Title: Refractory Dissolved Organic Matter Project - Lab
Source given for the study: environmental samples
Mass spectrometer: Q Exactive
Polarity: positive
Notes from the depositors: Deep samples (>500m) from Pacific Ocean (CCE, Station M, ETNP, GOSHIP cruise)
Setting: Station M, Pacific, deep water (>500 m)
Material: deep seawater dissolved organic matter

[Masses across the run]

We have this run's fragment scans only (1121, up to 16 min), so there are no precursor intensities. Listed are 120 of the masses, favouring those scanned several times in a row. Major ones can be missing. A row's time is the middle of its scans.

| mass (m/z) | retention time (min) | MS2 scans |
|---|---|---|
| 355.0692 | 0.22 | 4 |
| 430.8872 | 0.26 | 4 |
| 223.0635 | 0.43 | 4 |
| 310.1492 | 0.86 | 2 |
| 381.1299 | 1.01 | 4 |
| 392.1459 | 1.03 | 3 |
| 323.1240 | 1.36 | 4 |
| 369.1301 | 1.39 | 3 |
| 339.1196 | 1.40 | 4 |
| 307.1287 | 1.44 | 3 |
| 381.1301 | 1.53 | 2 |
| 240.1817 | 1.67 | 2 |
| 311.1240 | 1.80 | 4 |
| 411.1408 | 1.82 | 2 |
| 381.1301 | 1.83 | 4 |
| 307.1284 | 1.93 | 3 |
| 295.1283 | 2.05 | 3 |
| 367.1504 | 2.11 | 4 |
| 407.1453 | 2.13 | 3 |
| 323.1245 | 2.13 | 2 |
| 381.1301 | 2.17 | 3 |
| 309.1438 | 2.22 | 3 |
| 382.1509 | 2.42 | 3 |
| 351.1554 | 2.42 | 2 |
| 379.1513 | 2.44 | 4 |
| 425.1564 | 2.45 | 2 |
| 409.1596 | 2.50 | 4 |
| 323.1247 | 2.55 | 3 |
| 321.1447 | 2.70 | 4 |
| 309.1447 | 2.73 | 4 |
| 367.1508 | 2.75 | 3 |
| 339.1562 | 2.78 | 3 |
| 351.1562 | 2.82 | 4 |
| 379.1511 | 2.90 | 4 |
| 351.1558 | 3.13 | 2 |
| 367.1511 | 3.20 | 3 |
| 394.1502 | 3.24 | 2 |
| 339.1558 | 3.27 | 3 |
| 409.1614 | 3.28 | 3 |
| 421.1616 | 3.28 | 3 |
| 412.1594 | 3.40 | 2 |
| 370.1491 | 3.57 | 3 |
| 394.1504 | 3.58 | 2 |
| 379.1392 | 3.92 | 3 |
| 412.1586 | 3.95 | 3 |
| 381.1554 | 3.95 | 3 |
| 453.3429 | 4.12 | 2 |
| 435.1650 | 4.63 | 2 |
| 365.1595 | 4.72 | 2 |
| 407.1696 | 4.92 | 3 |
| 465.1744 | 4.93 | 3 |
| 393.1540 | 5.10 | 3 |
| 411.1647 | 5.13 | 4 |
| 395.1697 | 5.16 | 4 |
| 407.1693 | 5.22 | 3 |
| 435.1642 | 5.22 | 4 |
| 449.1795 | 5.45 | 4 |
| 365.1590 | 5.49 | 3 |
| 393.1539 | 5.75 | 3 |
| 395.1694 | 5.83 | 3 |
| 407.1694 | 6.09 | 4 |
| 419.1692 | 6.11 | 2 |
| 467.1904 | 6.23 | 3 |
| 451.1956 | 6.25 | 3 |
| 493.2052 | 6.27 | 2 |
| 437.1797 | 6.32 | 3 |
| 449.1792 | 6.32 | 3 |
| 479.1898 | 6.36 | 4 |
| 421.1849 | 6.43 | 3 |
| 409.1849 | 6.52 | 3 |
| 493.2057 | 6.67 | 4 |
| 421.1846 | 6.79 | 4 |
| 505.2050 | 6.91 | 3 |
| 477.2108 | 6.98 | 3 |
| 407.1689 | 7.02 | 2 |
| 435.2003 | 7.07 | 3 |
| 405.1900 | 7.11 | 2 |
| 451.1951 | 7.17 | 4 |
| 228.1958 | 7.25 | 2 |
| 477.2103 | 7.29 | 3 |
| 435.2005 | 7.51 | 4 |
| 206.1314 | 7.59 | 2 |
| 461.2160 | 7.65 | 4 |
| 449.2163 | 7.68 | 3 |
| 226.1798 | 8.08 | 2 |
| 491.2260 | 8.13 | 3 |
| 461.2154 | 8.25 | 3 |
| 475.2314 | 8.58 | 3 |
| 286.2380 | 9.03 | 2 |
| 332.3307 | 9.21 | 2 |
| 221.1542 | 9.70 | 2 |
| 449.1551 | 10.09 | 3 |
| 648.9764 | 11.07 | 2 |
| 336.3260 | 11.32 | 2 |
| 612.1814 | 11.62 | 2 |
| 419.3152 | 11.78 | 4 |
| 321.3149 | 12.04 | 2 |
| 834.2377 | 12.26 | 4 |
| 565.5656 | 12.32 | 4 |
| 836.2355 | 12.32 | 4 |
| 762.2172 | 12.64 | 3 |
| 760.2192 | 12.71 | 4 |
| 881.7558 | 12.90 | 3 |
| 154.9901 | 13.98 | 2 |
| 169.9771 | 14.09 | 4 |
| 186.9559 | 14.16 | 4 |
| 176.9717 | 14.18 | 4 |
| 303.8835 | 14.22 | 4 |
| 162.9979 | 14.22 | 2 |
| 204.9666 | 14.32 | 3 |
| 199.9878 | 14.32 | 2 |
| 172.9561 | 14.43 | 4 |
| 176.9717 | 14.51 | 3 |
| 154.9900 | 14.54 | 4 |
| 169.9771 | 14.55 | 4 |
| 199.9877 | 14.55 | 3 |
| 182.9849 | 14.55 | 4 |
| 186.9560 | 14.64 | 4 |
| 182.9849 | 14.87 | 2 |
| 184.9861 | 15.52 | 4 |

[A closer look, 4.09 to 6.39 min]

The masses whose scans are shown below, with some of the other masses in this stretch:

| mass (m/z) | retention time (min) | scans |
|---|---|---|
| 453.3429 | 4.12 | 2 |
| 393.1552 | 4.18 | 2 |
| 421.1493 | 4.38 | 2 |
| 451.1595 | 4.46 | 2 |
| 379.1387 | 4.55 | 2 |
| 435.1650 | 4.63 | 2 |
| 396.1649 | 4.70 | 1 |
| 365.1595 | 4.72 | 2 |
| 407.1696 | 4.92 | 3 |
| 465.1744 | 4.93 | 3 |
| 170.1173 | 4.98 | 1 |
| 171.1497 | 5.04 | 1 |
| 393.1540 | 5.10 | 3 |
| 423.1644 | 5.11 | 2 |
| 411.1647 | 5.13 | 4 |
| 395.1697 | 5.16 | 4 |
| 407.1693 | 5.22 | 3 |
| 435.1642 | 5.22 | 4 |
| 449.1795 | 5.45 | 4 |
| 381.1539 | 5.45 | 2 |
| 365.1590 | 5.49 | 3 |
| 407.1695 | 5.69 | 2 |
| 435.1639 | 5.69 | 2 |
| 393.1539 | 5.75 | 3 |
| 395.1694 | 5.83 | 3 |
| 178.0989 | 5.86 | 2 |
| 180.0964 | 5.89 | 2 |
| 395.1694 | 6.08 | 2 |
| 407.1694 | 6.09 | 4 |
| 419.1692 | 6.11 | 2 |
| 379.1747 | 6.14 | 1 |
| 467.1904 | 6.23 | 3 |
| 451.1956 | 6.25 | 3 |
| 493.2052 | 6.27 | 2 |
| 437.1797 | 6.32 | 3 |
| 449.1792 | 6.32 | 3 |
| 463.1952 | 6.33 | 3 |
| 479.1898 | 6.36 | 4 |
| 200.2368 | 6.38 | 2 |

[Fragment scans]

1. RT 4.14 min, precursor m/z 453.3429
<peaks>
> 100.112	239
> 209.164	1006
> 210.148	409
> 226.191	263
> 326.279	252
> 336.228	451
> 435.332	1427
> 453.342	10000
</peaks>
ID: Ion formula C24H45N4O4+; adduct and structure open. Likely class: Lactams.
Assigned peaks:
  100.112 C6H14N+
  209.164 C12H21N2O+
  210.148 C12H20NO2+
  226.191 C12H24N3O+
  326.279 C18H36N3O2+
  336.228 C18H30N3O3+
  435.332 C24H43N4O3+
  453.342 C24H45N4O4+ precursor

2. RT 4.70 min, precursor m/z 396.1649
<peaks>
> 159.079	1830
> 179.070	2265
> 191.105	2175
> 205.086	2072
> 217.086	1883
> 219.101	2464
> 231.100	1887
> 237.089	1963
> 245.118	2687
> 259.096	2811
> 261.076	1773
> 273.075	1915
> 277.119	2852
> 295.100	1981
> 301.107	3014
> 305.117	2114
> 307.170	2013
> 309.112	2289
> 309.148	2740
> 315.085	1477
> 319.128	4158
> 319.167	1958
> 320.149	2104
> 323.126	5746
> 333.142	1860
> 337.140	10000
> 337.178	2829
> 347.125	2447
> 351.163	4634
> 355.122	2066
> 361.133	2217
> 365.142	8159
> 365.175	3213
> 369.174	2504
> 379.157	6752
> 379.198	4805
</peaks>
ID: Tentative composition C19H26NO8+. This scan alone may not settle the call. Much of the strong signal is not assigned to this ion.

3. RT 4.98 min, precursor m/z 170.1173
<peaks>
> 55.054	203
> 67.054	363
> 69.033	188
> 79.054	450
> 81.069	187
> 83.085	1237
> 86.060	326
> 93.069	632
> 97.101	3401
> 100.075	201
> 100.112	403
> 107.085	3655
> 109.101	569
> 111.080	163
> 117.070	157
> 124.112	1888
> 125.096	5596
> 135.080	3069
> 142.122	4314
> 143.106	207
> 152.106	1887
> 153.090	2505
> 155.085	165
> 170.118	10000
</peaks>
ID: Ion formula C9H16NO2+; adduct and structure open.
Assigned peaks:
  67.054 C5H7+
  79.054 C6H7+
  83.085 C6H11+
  86.060 C4H8NO+
  93.069 C7H9+
  97.101 C7H13+
  100.112 C6H14N+
  107.085 C8H11+
  109.101 C8H13+
  124.112 C8H14N+
  125.096 C8H13O+
  135.080 C9H11O+
  142.122 C8H16NO+
  152.106 C9H14NO+
  153.090 C9H13O2+
  170.118 C9H16NO2+ precursor

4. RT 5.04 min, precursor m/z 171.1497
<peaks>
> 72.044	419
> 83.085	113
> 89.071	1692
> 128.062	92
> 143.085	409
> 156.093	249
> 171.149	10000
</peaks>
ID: [M+H]+ of C9H18N2O; best candidate, uncertain: 3-Cyclohexyl-1,1-dimethylurea, CN(C)C(=O)NC1CCCCC1.
Possible structures for C9H18N2O [M+H]+ (probability):
  3-Cyclohexyl-1,1-dimethylurea, CN(C)C(=O)NC1CCCCC1: 54%
  not listed: 46%
Assigned peaks:
  72.044 C3H6NO+
  83.085 C6H11+
  89.071 C3H9N2O+
  171.149 C9H19N2O+ precursor

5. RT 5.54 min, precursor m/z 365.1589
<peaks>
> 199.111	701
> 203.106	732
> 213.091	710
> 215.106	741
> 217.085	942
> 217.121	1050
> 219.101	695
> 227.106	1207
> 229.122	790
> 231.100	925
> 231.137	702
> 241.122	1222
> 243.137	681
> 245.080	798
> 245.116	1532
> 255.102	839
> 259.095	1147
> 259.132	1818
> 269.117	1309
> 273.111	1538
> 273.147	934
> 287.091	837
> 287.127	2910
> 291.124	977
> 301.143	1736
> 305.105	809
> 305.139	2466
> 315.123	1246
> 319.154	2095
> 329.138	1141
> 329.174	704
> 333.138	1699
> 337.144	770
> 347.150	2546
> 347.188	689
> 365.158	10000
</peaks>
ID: Ion C19H25O7+, likely [M+H]+ of C19H24O7; structure open.
Assigned peaks:
  199.111 C14H15O+
  203.106 C13H15O2+
  213.091 C14H13O2+
  215.106 C14H15O2+
  217.085 C13H13O3+
  217.121 C14H17O2+
  219.101 C13H15O3+
  227.106 C15H15O2+
  229.122 C15H17O2+
  231.100 C14H15O3+
  231.137 C15H19O2+
  241.122 C16H17O2+
  243.137 C16H19O2+
  245.080 C14H13O4+
  245.116 C15H17O3+
  255.102 C16H15O3+
  259.095 C15H15O4+
  259.132 C16H19O3+
  269.117 C17H17O3+
  273.111 C16H17O4+
  273.147 C17H21O3+
  287.091 C16H15O5+
  287.127 C17H19O4+
  301.143 C18H21O4+
  315.123 C18H19O5+
  329.138 C19H21O5+
  365.158 C19H25O7+ precursor

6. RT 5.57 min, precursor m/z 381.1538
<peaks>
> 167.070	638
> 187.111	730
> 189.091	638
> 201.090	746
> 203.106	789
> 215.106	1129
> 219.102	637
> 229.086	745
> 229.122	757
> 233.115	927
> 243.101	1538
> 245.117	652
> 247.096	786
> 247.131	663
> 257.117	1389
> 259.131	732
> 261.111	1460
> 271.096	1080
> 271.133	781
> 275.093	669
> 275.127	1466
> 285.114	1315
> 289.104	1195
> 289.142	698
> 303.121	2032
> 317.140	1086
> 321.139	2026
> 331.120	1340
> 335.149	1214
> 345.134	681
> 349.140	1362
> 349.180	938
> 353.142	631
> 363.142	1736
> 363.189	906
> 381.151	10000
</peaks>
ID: Ion C19H25O8+, likely [M+H]+ of C19H24O8; structure open.
Assigned peaks:
  167.070 C9H11O3+
  187.111 C13H15O+
  201.090 C13H13O2+
  203.106 C13H15O2+
  215.106 C14H15O2+
  229.122 C15H17O2+
  243.101 C15H15O3+
  245.117 C15H17O3+
  247.096 C14H15O4+
  247.131 C15H19O3+
  257.117 C16H17O3+
  259.131 C16H19O3+
  261.111 C15H17O4+
  271.096 C16H15O4+
  275.127 C16H19O4+
  289.142 C17H21O4+
  303.121 C17H19O5+
  335.149 C18H23O6+
  363.142 C19H23O7+
  381.151 C19H25O8+ precursor

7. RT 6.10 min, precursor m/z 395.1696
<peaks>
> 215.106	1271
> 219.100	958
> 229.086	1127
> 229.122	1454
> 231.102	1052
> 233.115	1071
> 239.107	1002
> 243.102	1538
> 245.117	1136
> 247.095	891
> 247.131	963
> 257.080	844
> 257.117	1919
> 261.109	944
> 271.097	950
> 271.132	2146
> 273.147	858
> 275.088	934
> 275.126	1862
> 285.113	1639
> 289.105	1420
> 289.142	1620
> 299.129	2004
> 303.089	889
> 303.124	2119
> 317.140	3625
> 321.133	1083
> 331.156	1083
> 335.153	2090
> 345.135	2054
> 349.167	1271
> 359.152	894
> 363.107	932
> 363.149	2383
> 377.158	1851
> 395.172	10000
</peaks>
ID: Neutral losses: H2O to 377.158, C6H10O5 to 233.115, C6H12O6 to 215.106.

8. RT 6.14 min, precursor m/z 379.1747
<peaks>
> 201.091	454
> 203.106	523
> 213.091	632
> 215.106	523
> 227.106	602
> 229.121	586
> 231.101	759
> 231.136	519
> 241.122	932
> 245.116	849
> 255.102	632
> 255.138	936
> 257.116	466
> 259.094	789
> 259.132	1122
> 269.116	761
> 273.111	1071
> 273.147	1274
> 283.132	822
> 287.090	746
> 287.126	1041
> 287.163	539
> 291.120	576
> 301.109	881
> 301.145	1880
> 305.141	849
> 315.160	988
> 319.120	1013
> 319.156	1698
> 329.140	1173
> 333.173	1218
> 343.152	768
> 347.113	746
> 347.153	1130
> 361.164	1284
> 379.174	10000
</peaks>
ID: Ion C20H27O7+, likely [M+H]+ of C20H26O7; structure open.
Assigned peaks:
  201.091 C13H13O2+
  203.106 C13H15O2+
  213.091 C14H13O2+
  215.106 C14H15O2+
  227.106 C15H15O2+
  229.121 C15H17O2+
  231.101 C14H15O3+
  231.136 C15H19O2+
  241.122 C16H17O2+
  245.116 C15H17O3+
  255.138 C17H19O2+
  257.116 C16H17O3+
  259.094 C15H15O4+
  259.132 C16H19O3+
  269.116 C17H17O3+
  273.111 C16H17O4+
  273.147 C17H21O3+
  283.132 C18H19O3+
  287.126 C17H19O4+
  287.163 C18H23O3+
  343.152 C20H23O5+
  361.164 C20H25O6+
  379.174 C20H27O7+ precursor

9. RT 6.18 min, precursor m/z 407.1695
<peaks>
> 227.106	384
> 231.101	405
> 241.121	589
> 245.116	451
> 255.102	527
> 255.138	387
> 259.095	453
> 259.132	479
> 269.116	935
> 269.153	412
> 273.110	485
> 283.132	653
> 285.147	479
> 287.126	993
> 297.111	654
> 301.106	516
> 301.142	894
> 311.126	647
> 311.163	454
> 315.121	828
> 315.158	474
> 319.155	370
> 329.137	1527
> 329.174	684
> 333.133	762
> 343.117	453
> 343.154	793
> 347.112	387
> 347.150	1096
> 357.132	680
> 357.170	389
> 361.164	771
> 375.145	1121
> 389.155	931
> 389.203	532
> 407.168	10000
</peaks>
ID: Ion C21H27O8+, likely [M+H]+ of C21H26O8; structure open.
Assigned peaks:
  227.106 C15H15O2+
  231.101 C14H15O3+
  241.121 C16H17O2+
  245.116 C15H17O3+
  255.138 C17H19O2+
  259.095 C15H15O4+
  259.132 C16H19O3+
  269.116 C17H17O3+
  269.153 C18H21O2+
  283.132 C18H19O3+
  285.147 C18H21O3+
  287.126 C17H19O4+
  297.111 C18H17O4+
  301.106 C17H17O5+
  301.142 C18H21O4+
  311.126 C19H19O4+
  311.163 C20H23O3+
  315.121 C18H19O5+
  315.158 C19H23O4+
  329.137 C19H21O5+
  329.174 C20H25O4+
  333.133 C18H21O6+
  343.117 C19H19O6+
  343.154 C20H23O5+
  347.112 C18H19O7+
  357.132 C20H21O6+
  361.164 C20H25O6+
  407.168 C21H27O8+ precursor

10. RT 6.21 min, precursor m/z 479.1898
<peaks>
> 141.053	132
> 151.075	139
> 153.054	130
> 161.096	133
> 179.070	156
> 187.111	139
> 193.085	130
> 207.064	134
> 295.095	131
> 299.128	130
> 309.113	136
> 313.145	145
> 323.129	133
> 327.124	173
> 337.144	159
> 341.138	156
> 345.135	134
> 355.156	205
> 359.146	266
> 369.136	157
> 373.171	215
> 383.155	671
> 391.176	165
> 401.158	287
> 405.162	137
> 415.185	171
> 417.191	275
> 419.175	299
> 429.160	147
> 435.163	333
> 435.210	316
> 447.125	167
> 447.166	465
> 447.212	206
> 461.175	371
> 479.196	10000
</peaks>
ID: Low-mass fragments fit 153.054 C8H9O3+.

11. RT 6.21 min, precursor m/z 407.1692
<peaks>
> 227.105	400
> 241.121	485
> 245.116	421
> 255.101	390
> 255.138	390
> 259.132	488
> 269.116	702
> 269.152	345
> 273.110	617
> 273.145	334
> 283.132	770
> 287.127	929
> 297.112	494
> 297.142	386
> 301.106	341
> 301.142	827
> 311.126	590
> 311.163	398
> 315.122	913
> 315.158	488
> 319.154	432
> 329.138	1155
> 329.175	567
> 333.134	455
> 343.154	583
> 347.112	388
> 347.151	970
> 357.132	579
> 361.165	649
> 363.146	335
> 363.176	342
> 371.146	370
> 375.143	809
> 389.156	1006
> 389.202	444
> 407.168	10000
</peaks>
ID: Ion formula C21H27O8+; adduct and structure open.
Assigned peaks:
  227.105 C15H15O2+
  241.121 C16H17O2+
  245.116 C15H17O3+
  255.101 C16H15O3+
  255.138 C17H19O2+
  259.132 C16H19O3+
  269.116 C17H17O3+
  269.152 C18H21O2+
  273.110 C16H17O4+
  283.132 C18H19O3+
  287.127 C17H19O4+
  297.112 C18H17O4+
  301.106 C17H17O5+
  301.142 C18H21O4+
  311.126 C19H19O4+
  311.163 C20H23O3+
  315.122 C18H19O5+
  315.158 C19H23O4+
  319.154 C18H23O5+
  329.138 C19H21O5+
  329.175 C20H25O4+
  347.112 C18H19O7+
  357.132 C20H21O6+
  371.146 C21H23O6+
  375.143 C20H23O7+
  389.156 C21H25O7+
  407.168 C21H27O8+ precursor

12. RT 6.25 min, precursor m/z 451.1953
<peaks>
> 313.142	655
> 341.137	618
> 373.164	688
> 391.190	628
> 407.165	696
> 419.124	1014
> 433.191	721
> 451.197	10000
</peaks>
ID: Ion formula C23H31O9+; adduct and structure open. This scan alone may not settle the call.

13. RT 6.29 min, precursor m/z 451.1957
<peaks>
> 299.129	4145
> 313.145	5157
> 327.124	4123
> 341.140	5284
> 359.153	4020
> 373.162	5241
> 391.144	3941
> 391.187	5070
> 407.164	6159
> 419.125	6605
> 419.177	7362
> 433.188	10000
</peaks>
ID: Ion formula C23H31O9+; adduct and structure open. This scan alone may not settle the call.

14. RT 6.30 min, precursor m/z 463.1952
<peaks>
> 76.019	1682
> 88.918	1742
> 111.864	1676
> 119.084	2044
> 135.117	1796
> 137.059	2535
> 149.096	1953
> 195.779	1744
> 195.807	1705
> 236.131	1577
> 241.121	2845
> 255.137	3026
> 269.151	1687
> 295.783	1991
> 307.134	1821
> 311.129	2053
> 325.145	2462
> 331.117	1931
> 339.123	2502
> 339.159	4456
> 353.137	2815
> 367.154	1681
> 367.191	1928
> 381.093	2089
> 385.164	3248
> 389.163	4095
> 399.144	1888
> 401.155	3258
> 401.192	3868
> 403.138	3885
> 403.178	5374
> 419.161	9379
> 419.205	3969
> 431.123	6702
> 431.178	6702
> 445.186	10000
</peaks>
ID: Ion C24H31O9+, likely [M+H]+ of C24H30O9; structure open.

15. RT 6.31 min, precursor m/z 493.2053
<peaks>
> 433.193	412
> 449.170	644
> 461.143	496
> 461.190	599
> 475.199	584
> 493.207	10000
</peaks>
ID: Ion formula C25H33O10+; adduct and structure open. This scan alone may not settle the call.

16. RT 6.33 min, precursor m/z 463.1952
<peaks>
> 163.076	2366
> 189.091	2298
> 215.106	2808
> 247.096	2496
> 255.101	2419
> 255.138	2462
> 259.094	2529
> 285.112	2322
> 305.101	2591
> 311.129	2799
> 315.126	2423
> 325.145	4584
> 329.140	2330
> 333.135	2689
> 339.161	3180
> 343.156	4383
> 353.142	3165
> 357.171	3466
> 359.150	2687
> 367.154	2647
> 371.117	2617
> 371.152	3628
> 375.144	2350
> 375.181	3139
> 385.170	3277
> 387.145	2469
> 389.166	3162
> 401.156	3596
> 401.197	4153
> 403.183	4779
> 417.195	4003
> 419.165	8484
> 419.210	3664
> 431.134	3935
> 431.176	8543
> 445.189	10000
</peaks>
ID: Ion formula C24H31O9+; adduct and structure open. This scan alone may not settle the call.

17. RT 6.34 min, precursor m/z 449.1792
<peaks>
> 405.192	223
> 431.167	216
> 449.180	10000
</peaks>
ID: Ion formula C23H29O9+; adduct and structure open. This scan alone may not settle the call.

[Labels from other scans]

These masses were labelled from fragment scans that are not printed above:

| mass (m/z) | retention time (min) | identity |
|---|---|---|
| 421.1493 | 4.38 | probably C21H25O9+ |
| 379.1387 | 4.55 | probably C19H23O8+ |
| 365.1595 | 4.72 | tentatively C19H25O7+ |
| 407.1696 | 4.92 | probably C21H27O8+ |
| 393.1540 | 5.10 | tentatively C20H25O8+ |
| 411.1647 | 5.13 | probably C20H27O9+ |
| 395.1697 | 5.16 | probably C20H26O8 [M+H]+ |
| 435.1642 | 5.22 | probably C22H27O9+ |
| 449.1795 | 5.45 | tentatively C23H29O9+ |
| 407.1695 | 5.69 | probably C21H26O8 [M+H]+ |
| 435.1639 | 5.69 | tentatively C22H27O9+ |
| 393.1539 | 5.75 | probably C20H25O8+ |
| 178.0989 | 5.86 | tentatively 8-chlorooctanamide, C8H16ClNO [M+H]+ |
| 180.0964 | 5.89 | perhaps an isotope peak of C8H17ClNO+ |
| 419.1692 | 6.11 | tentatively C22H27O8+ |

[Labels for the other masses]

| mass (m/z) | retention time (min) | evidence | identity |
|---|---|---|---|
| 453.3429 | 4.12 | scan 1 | C24H45N4O4+ |
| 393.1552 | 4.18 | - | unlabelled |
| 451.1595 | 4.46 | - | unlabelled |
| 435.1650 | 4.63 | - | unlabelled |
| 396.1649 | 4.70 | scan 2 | tentatively C19H26NO8+ (the spectrum may be mixed) |
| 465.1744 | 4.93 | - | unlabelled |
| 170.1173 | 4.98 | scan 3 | C9H16NO2+ |
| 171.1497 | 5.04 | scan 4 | tentatively 3-Cyclohexyl-1,1-dimethylurea, C9H18N2O [M+H]+ |
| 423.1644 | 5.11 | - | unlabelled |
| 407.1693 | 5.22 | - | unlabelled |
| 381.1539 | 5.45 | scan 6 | probably C19H24O8 [M+H]+ |
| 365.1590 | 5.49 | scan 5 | probably C19H24O7 [M+H]+ |
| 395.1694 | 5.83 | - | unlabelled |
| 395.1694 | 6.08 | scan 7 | unlabelled |
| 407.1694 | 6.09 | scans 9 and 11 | probably C21H26O8 [M+H]+ |
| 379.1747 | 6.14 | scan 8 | probably C20H26O7 [M+H]+ |
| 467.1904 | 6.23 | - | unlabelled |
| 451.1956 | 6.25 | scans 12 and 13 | probably C23H31O9+ |
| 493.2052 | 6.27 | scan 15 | probably C25H33O10+ |
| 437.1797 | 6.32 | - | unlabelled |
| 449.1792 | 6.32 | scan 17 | probably C23H29O9+ |
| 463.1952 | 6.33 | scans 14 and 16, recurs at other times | probably C24H30O9 [M+H]+ (perhaps background, or a peak's tail) |
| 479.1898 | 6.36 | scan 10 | unlabelled |
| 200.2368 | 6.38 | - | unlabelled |